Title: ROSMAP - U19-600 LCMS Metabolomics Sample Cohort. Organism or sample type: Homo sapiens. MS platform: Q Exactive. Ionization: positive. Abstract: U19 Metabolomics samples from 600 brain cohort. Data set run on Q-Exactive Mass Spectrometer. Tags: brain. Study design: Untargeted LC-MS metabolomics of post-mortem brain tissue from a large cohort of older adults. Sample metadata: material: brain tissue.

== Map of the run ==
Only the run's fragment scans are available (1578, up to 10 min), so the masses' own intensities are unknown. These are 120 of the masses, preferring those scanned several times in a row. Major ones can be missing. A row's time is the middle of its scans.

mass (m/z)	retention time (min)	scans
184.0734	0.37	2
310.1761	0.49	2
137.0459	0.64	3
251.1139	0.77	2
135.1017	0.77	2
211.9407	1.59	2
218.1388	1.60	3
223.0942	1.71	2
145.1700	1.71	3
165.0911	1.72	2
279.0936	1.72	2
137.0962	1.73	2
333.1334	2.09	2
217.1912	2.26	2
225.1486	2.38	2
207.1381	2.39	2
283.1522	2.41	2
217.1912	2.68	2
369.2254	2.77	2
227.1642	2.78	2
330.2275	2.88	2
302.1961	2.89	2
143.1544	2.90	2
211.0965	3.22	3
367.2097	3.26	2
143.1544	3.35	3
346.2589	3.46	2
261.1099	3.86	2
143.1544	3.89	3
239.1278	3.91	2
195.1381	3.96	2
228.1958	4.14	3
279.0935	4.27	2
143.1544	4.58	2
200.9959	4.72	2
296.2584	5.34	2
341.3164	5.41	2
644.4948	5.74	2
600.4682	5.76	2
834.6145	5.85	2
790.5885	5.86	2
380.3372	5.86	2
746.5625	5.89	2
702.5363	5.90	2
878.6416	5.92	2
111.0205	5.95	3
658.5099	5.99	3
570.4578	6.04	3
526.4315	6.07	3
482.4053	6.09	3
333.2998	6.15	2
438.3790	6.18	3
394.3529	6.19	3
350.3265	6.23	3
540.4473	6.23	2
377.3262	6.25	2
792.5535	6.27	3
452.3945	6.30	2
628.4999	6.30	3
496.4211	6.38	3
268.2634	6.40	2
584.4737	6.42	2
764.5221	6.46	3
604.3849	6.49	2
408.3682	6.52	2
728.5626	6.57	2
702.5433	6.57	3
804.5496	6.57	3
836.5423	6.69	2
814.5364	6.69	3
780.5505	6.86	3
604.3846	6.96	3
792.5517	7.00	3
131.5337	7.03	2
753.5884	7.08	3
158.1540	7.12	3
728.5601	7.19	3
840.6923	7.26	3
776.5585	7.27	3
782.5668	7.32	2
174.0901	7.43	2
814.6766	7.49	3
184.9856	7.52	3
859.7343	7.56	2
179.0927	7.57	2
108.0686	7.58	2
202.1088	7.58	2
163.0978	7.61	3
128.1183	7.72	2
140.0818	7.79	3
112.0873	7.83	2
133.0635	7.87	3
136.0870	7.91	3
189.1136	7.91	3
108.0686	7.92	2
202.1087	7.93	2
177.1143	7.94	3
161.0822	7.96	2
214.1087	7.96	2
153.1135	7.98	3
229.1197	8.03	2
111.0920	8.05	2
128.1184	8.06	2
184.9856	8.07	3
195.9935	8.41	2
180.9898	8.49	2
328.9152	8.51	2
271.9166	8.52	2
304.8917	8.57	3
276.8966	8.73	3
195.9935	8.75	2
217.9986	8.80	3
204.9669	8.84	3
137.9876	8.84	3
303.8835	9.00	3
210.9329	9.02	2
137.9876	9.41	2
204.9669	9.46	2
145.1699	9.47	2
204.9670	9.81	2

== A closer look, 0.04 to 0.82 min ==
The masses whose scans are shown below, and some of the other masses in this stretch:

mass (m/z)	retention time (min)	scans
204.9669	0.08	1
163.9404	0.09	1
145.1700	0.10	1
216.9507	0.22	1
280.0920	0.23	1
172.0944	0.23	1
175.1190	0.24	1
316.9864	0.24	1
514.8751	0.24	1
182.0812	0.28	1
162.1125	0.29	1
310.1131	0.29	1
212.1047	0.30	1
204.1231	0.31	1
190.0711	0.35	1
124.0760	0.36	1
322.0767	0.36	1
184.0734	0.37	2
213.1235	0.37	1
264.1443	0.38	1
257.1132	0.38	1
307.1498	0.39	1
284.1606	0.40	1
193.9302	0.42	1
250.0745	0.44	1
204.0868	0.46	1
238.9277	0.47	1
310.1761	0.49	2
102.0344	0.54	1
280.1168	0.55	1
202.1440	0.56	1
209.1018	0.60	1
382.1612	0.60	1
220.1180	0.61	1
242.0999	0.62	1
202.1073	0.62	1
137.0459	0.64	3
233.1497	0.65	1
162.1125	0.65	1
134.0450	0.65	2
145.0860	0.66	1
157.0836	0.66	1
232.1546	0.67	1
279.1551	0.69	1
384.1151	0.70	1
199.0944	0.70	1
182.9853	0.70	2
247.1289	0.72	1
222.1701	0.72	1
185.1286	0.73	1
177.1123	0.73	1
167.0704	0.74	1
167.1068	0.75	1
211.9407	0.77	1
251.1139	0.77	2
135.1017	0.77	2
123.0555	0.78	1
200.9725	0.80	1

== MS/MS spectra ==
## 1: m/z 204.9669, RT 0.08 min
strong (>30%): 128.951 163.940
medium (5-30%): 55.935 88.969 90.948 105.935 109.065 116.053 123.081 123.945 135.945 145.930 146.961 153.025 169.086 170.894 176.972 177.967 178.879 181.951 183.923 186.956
Reads as inorganic or metal-containing ion. Estimated probability 0.80.

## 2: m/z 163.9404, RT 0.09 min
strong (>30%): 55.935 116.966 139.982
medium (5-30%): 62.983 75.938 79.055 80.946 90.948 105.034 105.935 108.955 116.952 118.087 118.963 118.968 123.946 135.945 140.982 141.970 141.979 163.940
Reads as inorganic or metal-containing ion. Estimated probability 0.80.

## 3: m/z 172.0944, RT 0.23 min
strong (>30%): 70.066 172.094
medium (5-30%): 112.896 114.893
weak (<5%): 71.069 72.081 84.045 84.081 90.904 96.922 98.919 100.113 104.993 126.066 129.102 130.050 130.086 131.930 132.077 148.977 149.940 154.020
Best ion formula, uncertain: C6H15NNaO3+. This ion alone may not settle the call. Estimated probability 0.85.
Fragment ions: 70.066 = C4H8N+; 84.081 = C5H10N+; 172.094 = C6H15NNaO3+ precursor

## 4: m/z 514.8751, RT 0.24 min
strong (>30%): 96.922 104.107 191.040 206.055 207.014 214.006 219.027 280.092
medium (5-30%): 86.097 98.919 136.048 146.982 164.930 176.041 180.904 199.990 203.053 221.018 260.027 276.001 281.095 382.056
By mass alone: 104.107 C5H14NO+, 86.097 C5H12N+. Possible markers: 104.107 (choline). No formula scored well. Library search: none.

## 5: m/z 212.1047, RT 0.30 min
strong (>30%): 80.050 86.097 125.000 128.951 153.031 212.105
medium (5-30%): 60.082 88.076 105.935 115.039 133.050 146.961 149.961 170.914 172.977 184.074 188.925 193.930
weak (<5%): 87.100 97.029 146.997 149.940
Best ion formula, uncertain: C7H19NO4P+. Estimated probability 0.69.
Fragment ions: 60.082 = C3H10N+; 80.050 = C5H6N+; 86.097 = C5H12N+; 88.076 = C4H10NO+; 125.000 = C2H6O4P+ loss of C5H13N; 153.031 = C4H10O4P+ loss of C3H9N; 184.074 = C5H15NO4P+ loss of C2H4; 212.105 = C7H19NO4P+ precursor

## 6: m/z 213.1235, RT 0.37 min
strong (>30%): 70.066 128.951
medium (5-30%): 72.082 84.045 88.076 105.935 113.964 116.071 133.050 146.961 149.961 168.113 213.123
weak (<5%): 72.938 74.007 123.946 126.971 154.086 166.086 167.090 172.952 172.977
[M+H]+ of C10H16N2O3; a weak lead is Pro-Pro, O=C(O)C1CCCN1C(=O)C1CCCN1 or something close to it. Estimated probability 0.51. Class: Carboxylic acids and derivatives.
Fragment ions: 70.066 = C4H8N+; 72.082 = C4H10N+; 84.045 = C4H6NO+; 88.076 = C4H10NO+; 116.071 = C5H10NO2+ loss of C5H7NO; 213.123 = C10H17N2O3+ precursor

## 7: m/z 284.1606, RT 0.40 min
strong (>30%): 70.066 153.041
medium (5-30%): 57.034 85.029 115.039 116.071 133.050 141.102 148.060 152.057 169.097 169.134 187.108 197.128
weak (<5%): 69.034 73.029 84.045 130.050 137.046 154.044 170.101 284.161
Likely formula C13H21N3O4 ([M+H]+, ion C13H22N3O4+). Estimated probability 0.96.
Fragment ions: 57.034 = C3H5O+; 70.066 = C4H8N+; 73.029 = C3H5O2+; 85.029 = C4H5O2+; 115.039 = C5H7O3+; 116.071 = C5H10NO2+; 133.050 = C5H9O4+; 141.102 = C7H13N2O+; 148.060 = C5H10NO4+; 169.097 = C8H13N2O2+; 169.134 = C9H17N2O+; 187.108 = C8H15N2O3+ loss of C5H7NO; 197.128 = C10H17N2O2+ loss of C3H5NO2; 284.161 = C13H22N3O4+ precursor
Chance of each structure for C13H21N3O4 [M+H]+: Pro-Ala-Pro, CC(NC(=O)C1CCCN1)C(=O)N1CCCC1C(=O)O, p=16%; Ala-Pro-Pro, CC(N)C(=O)N1CCCC1C(=O)N1CCCC1C(=O)O, p=9%; other, p=75%

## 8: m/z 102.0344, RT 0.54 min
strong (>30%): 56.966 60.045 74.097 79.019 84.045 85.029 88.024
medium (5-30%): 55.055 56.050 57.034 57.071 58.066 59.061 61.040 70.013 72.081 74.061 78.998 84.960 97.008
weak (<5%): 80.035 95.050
No formula scored well. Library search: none.

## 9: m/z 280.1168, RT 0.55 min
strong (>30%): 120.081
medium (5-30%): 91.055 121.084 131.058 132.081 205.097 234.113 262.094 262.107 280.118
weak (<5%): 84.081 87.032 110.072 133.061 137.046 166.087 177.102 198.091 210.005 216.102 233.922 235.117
Best ion formula, uncertain: C14H18NO5+. Estimated probability 0.59.
Fragment ions: 84.081 = C5H10N+; 91.055 = C7H7+; 120.081 = C8H10N+; 132.081 = C9H10N+; 166.087 = C9H12NO2+; 216.102 = C13H14NO2+ loss of CH2O2 + H2O; 234.113 = C13H16NO3+ loss of CH2O2; 262.107 = C14H16NO4+ loss of H2O; 280.118 = C14H18NO5+ precursor

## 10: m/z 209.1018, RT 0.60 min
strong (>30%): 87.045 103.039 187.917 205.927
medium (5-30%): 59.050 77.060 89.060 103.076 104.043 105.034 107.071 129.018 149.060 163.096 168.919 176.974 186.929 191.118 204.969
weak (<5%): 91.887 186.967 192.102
Composition C8H17O6+; not identified further. Estimated probability 0.92.
Fragment ions: 59.050 = C3H7O+; 77.060 = C3H9O2+; 87.045 = C4H7O2+; 89.060 = C4H9O2+; 103.039 = C4H7O3+; 103.076 = C5H11O2+; 105.034 = C7H5O+; 107.071 = C4H11O3+; 129.018 = C5H5O4+; 163.096 = C7H15O4+ loss of CH2O2

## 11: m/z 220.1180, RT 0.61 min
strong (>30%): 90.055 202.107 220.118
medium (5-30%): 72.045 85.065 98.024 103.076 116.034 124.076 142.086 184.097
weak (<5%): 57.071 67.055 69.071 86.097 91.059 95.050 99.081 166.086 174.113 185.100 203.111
C9H17NO5, seen as [M+H]+. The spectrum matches pantothenic acid, CC(C)(CO)C(O)C(=O)NCCC(=O)O (MSI level 2). Compound class: Organic oxygen compounds > Organooxygen compounds.
Fragment ions: 57.071 = C4H9+; 67.055 = C5H7+; 69.071 = C5H9+; 72.045 = C3H6NO+; 85.065 = C5H9O+; 86.097 = C5H12N+; 90.055 = C3H8NO2+; 95.050 = C6H7O+; 98.024 = C4H4NO2+; 103.076 = C5H11O2+ (piece *C(O)C(C)(C)CO); 116.034 = C4H6NO3+ (piece *C(=O)NCCC(=O)O); 124.076 = C7H10NO+; 142.086 = C7H12NO2+ loss of C2H6O3; 166.086 = C9H12NO2+ loss of 3 H2O; 174.113 = C8H16NO3+ loss of CH2O2; 184.097 = C9H14NO3+ loss of 2 H2O; 202.107 = C9H16NO4+ loss of H2O; 220.118 = C9H18NO5+ precursor

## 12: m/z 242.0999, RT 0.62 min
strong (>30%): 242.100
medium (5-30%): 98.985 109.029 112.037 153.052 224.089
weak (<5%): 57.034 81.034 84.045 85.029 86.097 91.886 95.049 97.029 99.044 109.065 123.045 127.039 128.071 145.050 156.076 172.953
Comes out with scan 11, and the two masses fit one molecule, C9H17NO5, as [M+H]+ there and [M+Na]+ here. [M+Na]+ of C9H17NO5, probably pantothenic acid, CC(C)(CO)C(O)C(=O)NCCC(=O)O. Estimated probability 0.78.
Fragment ions: 57.034 = C3H5O+; 81.034 = C5H5O+; 84.045 = C4H6NO+; 85.029 = C4H5O2+; 86.097 = C5H12N+; 95.049 = C6H7O+; 97.029 = C5H5O2+; 99.044 = C5H7O2+; 109.029 = C6H5O2+; 109.065 = C7H9O+; 112.037 = C3H7NNaO2+; 123.045 = C7H7O2+; 127.039 = C6H7O3+; 128.071 = C6H10NO2+; 145.050 = C6H9O4+ loss of C3H8NNaO; 153.052 = C6H10NaO3+ loss of C3H7NO2; 224.089 = C9H15NNaO4+ loss of H2O; 242.100 = C9H17NNaO5+ precursor
Chance of each structure for C9H17NO5 [M+Na]+: pantothenic acid, CC(C)(CO)C(O)C(=O)NCCC(=O)O, p=78%; other, p=22%

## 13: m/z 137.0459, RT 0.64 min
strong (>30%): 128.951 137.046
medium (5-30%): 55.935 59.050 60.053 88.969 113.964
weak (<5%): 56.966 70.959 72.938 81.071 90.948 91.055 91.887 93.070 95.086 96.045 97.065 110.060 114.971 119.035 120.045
Best ion formula, uncertain: C5H5N4O+. This scan alone may not settle the call.

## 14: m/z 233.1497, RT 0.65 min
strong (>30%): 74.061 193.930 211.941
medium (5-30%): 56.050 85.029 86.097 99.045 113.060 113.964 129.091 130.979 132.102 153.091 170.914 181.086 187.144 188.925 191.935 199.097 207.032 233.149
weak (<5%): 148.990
Likely formula C10H20N2O4 ([M+H]+, ion C10H21N2O4+). Some main peaks are unassigned, so the spectrum may be mixed.

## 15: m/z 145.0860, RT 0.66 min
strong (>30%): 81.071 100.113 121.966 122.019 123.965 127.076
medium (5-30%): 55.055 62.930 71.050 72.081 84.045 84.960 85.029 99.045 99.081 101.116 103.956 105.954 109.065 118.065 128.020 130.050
Likely formula C7H12O3 ([M+H]+, ion C7H13O3+). Some main peaks are unassigned, so the spectrum may be mixed.

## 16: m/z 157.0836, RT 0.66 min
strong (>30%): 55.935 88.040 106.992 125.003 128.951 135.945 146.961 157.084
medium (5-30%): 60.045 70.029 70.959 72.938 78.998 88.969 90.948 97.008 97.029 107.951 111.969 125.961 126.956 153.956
Composition C6H14NaO3+; not identified further. This ion alone may not settle the call. Some main peaks are unassigned, so the spectrum may be mixed.

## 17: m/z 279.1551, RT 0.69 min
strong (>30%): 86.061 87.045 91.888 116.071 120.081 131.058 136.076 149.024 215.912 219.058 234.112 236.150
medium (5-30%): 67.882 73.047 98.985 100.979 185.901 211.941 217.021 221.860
Best ion formula, uncertain: C11H23N2O6+. Estimated probability 0.81. Class: Carboxylic acids and derivatives. This scan alone may not settle the call.
Fragment ions: 86.061 = C4H8NO+; 87.045 = C4H7O2+; 116.071 = C5H10NO2+; 120.081 = C8H10N+; 136.076 = C8H10NO+; 149.024 = C8H5O3+; 236.150 = C10H22NO5+ loss of HNCO

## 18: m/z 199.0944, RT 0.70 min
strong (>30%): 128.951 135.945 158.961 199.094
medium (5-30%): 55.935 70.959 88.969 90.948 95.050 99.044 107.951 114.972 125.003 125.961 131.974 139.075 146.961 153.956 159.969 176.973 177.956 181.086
Best ion formula, uncertain: C8H16NaO4+. This ion alone may not settle the call. Some main peaks are unassigned, so the spectrum may be mixed.

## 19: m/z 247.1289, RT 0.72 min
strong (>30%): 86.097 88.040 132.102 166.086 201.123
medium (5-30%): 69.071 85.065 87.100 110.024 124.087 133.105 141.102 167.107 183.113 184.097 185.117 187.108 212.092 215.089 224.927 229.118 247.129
Likely formula C10H18N2O5 ([M+H]+, ion C10H19N2O5+). Estimated probability 0.98.
Fragment ions: 69.071 = C5H9+; 85.065 = C5H9O+; 86.097 = C5H12N+; 88.040 = C3H6NO2+; 110.024 = C5H4NO2+; 132.102 = C6H14NO2+; 141.102 = C7H13N2O+; 166.086 = C9H12NO2+; 183.113 = C9H15N2O2+ loss of CH2O2 + H2O; 184.097 = C9H14NO3+ loss of CH5NO2; 187.108 = C8H15N2O3+ loss of C2H4O2; 201.123 = C9H17N2O3+ loss of CH2O2; 212.092 = C10H14NO4+ loss of H2O + NH3; 229.118 = C10H17N2O4+ loss of H2O; 247.129 = C10H19N2O5+ precursor

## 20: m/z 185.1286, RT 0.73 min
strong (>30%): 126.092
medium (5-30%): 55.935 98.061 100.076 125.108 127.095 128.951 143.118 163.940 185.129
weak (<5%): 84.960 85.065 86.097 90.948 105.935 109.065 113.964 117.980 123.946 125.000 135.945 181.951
Likely formula C9H16N2O2 ([M+H]+, ion C9H17N2O2+). Estimated probability 0.78.
Fragment ions: 98.061 = C5H8NO+ loss of C4H9NO; 100.076 = C5H10NO+ loss of C4H7NO; 125.108 = C7H13N2+ loss of C2H4O2; 126.092 = C7H12NO+ loss of C2H5NO; 143.118 = C7H15N2O+ loss of C2H2O; 185.129 = C9H17N2O2+ precursor
Chance of each structure for C9H16N2O2 [M+H]+: N-[3-(2-oxopyrrolidin-1-yl)propyl]acetamide, CC(=O)NCCCN1CCCC1=O, p=27%; other, p=73%

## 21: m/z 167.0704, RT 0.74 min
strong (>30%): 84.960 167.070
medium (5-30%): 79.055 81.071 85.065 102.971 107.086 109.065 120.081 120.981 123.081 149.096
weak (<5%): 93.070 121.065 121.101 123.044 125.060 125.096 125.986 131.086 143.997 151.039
Likely formula C9H10O3 ([M+H]+, ion C9H11O3+). Some main peaks are unassigned, so the spectrum may be mixed.

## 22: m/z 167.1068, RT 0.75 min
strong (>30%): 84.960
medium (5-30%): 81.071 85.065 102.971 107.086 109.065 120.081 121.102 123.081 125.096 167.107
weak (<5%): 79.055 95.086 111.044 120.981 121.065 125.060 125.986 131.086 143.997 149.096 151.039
Likely formula C10H14O2 ([M+H]+, ion C10H15O2+). Some main peaks are unassigned, so the spectrum may be mixed.

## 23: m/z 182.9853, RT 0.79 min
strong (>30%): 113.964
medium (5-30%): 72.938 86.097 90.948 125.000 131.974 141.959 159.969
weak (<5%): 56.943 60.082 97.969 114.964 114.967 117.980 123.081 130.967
Reads as inorganic or metal-containing ion. Estimated probability 0.80.

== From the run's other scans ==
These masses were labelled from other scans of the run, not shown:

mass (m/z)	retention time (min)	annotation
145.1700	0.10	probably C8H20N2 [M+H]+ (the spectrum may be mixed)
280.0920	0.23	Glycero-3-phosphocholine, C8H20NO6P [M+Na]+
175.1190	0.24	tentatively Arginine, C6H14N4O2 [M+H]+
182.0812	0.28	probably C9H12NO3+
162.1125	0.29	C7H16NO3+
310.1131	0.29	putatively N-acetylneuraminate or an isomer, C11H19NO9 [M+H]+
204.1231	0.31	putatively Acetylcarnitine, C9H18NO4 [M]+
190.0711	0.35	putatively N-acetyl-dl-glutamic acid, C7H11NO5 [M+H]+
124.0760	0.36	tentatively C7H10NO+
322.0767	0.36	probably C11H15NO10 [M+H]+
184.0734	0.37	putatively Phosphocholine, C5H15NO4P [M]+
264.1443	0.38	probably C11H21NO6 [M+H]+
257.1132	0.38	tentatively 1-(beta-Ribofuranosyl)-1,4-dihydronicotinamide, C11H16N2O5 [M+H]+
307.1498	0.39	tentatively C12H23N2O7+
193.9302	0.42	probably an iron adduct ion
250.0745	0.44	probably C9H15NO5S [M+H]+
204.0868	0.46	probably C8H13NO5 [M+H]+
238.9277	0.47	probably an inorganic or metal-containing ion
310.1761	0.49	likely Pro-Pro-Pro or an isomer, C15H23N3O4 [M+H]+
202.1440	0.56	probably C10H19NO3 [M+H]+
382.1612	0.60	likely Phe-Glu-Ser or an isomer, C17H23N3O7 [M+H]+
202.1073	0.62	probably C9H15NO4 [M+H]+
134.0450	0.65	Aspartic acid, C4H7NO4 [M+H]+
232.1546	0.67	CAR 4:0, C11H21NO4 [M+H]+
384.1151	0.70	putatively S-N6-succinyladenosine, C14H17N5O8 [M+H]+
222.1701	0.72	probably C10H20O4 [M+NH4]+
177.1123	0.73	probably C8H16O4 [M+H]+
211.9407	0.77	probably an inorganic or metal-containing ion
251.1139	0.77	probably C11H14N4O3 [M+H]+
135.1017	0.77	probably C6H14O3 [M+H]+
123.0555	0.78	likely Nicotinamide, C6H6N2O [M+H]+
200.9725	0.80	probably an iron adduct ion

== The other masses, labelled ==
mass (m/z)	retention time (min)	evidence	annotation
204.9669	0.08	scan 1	probably an inorganic or metal-containing ion
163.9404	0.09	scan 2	probably an inorganic or metal-containing ion
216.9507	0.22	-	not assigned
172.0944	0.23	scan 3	tentatively C6H15NNaO3+
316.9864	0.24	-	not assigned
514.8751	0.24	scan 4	not assigned
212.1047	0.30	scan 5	tentatively C7H19NO4P+
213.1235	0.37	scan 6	tentatively Pro-Pro or an isomer, C10H16N2O3 [M+H]+
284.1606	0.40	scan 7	probably C13H21N3O4 [M+H]+
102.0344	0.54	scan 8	not assigned
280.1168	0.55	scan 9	tentatively C14H18NO5+
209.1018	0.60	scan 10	C8H17O6+
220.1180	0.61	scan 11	putatively pantothenic acid, C9H17NO5 [M+H]+
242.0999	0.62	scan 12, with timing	probably [M+Na]+ of the molecule that gives 220.1180 (putatively pantothenic acid)
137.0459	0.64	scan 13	tentatively C5H5N4O+
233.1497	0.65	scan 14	probably C10H20N2O4 [M+H]+ (the spectrum may be mixed)
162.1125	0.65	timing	probably [M+NH4]+ of the molecule that gives 145.0860 (C7H12O3)
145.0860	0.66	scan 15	probably C7H12O3 [M+H]+ (the spectrum may be mixed)
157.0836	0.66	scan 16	probably C6H14NaO3+ (the spectrum may be mixed)
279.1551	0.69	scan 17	tentatively C11H23N2O6+
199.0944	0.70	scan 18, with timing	probably [M+Na]+ of the molecule that gives 177.1123 (C8H16O4)
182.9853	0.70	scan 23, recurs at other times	probably an inorganic or metal-containing ion (perhaps background, or a peak's tail)
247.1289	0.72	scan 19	probably C10H18N2O5 [M+H]+
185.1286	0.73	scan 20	probably C9H16N2O2 [M+H]+
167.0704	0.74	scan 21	probably C9H10O3 [M+H]+ (the spectrum may be mixed)
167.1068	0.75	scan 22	probably C10H14O2 [M+H]+ (the spectrum may be mixed)

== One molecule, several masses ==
- At 0.61 min, 2 masses probably come from one molecule, putatively pantothenic acid (C9H17NO5): 220.1180 [M+H]+ and 242.0999 [M+Na]+.
- At 0.66 min, 2 masses probably come from one molecule, C7H12O3: 145.0860 [M+H]+ and 162.1125 [M+NH4]+.
- At 0.73 min, 2 masses probably come from one molecule, C8H16O4: 177.1123 [M+H]+ and 199.0944 [M+Na]+.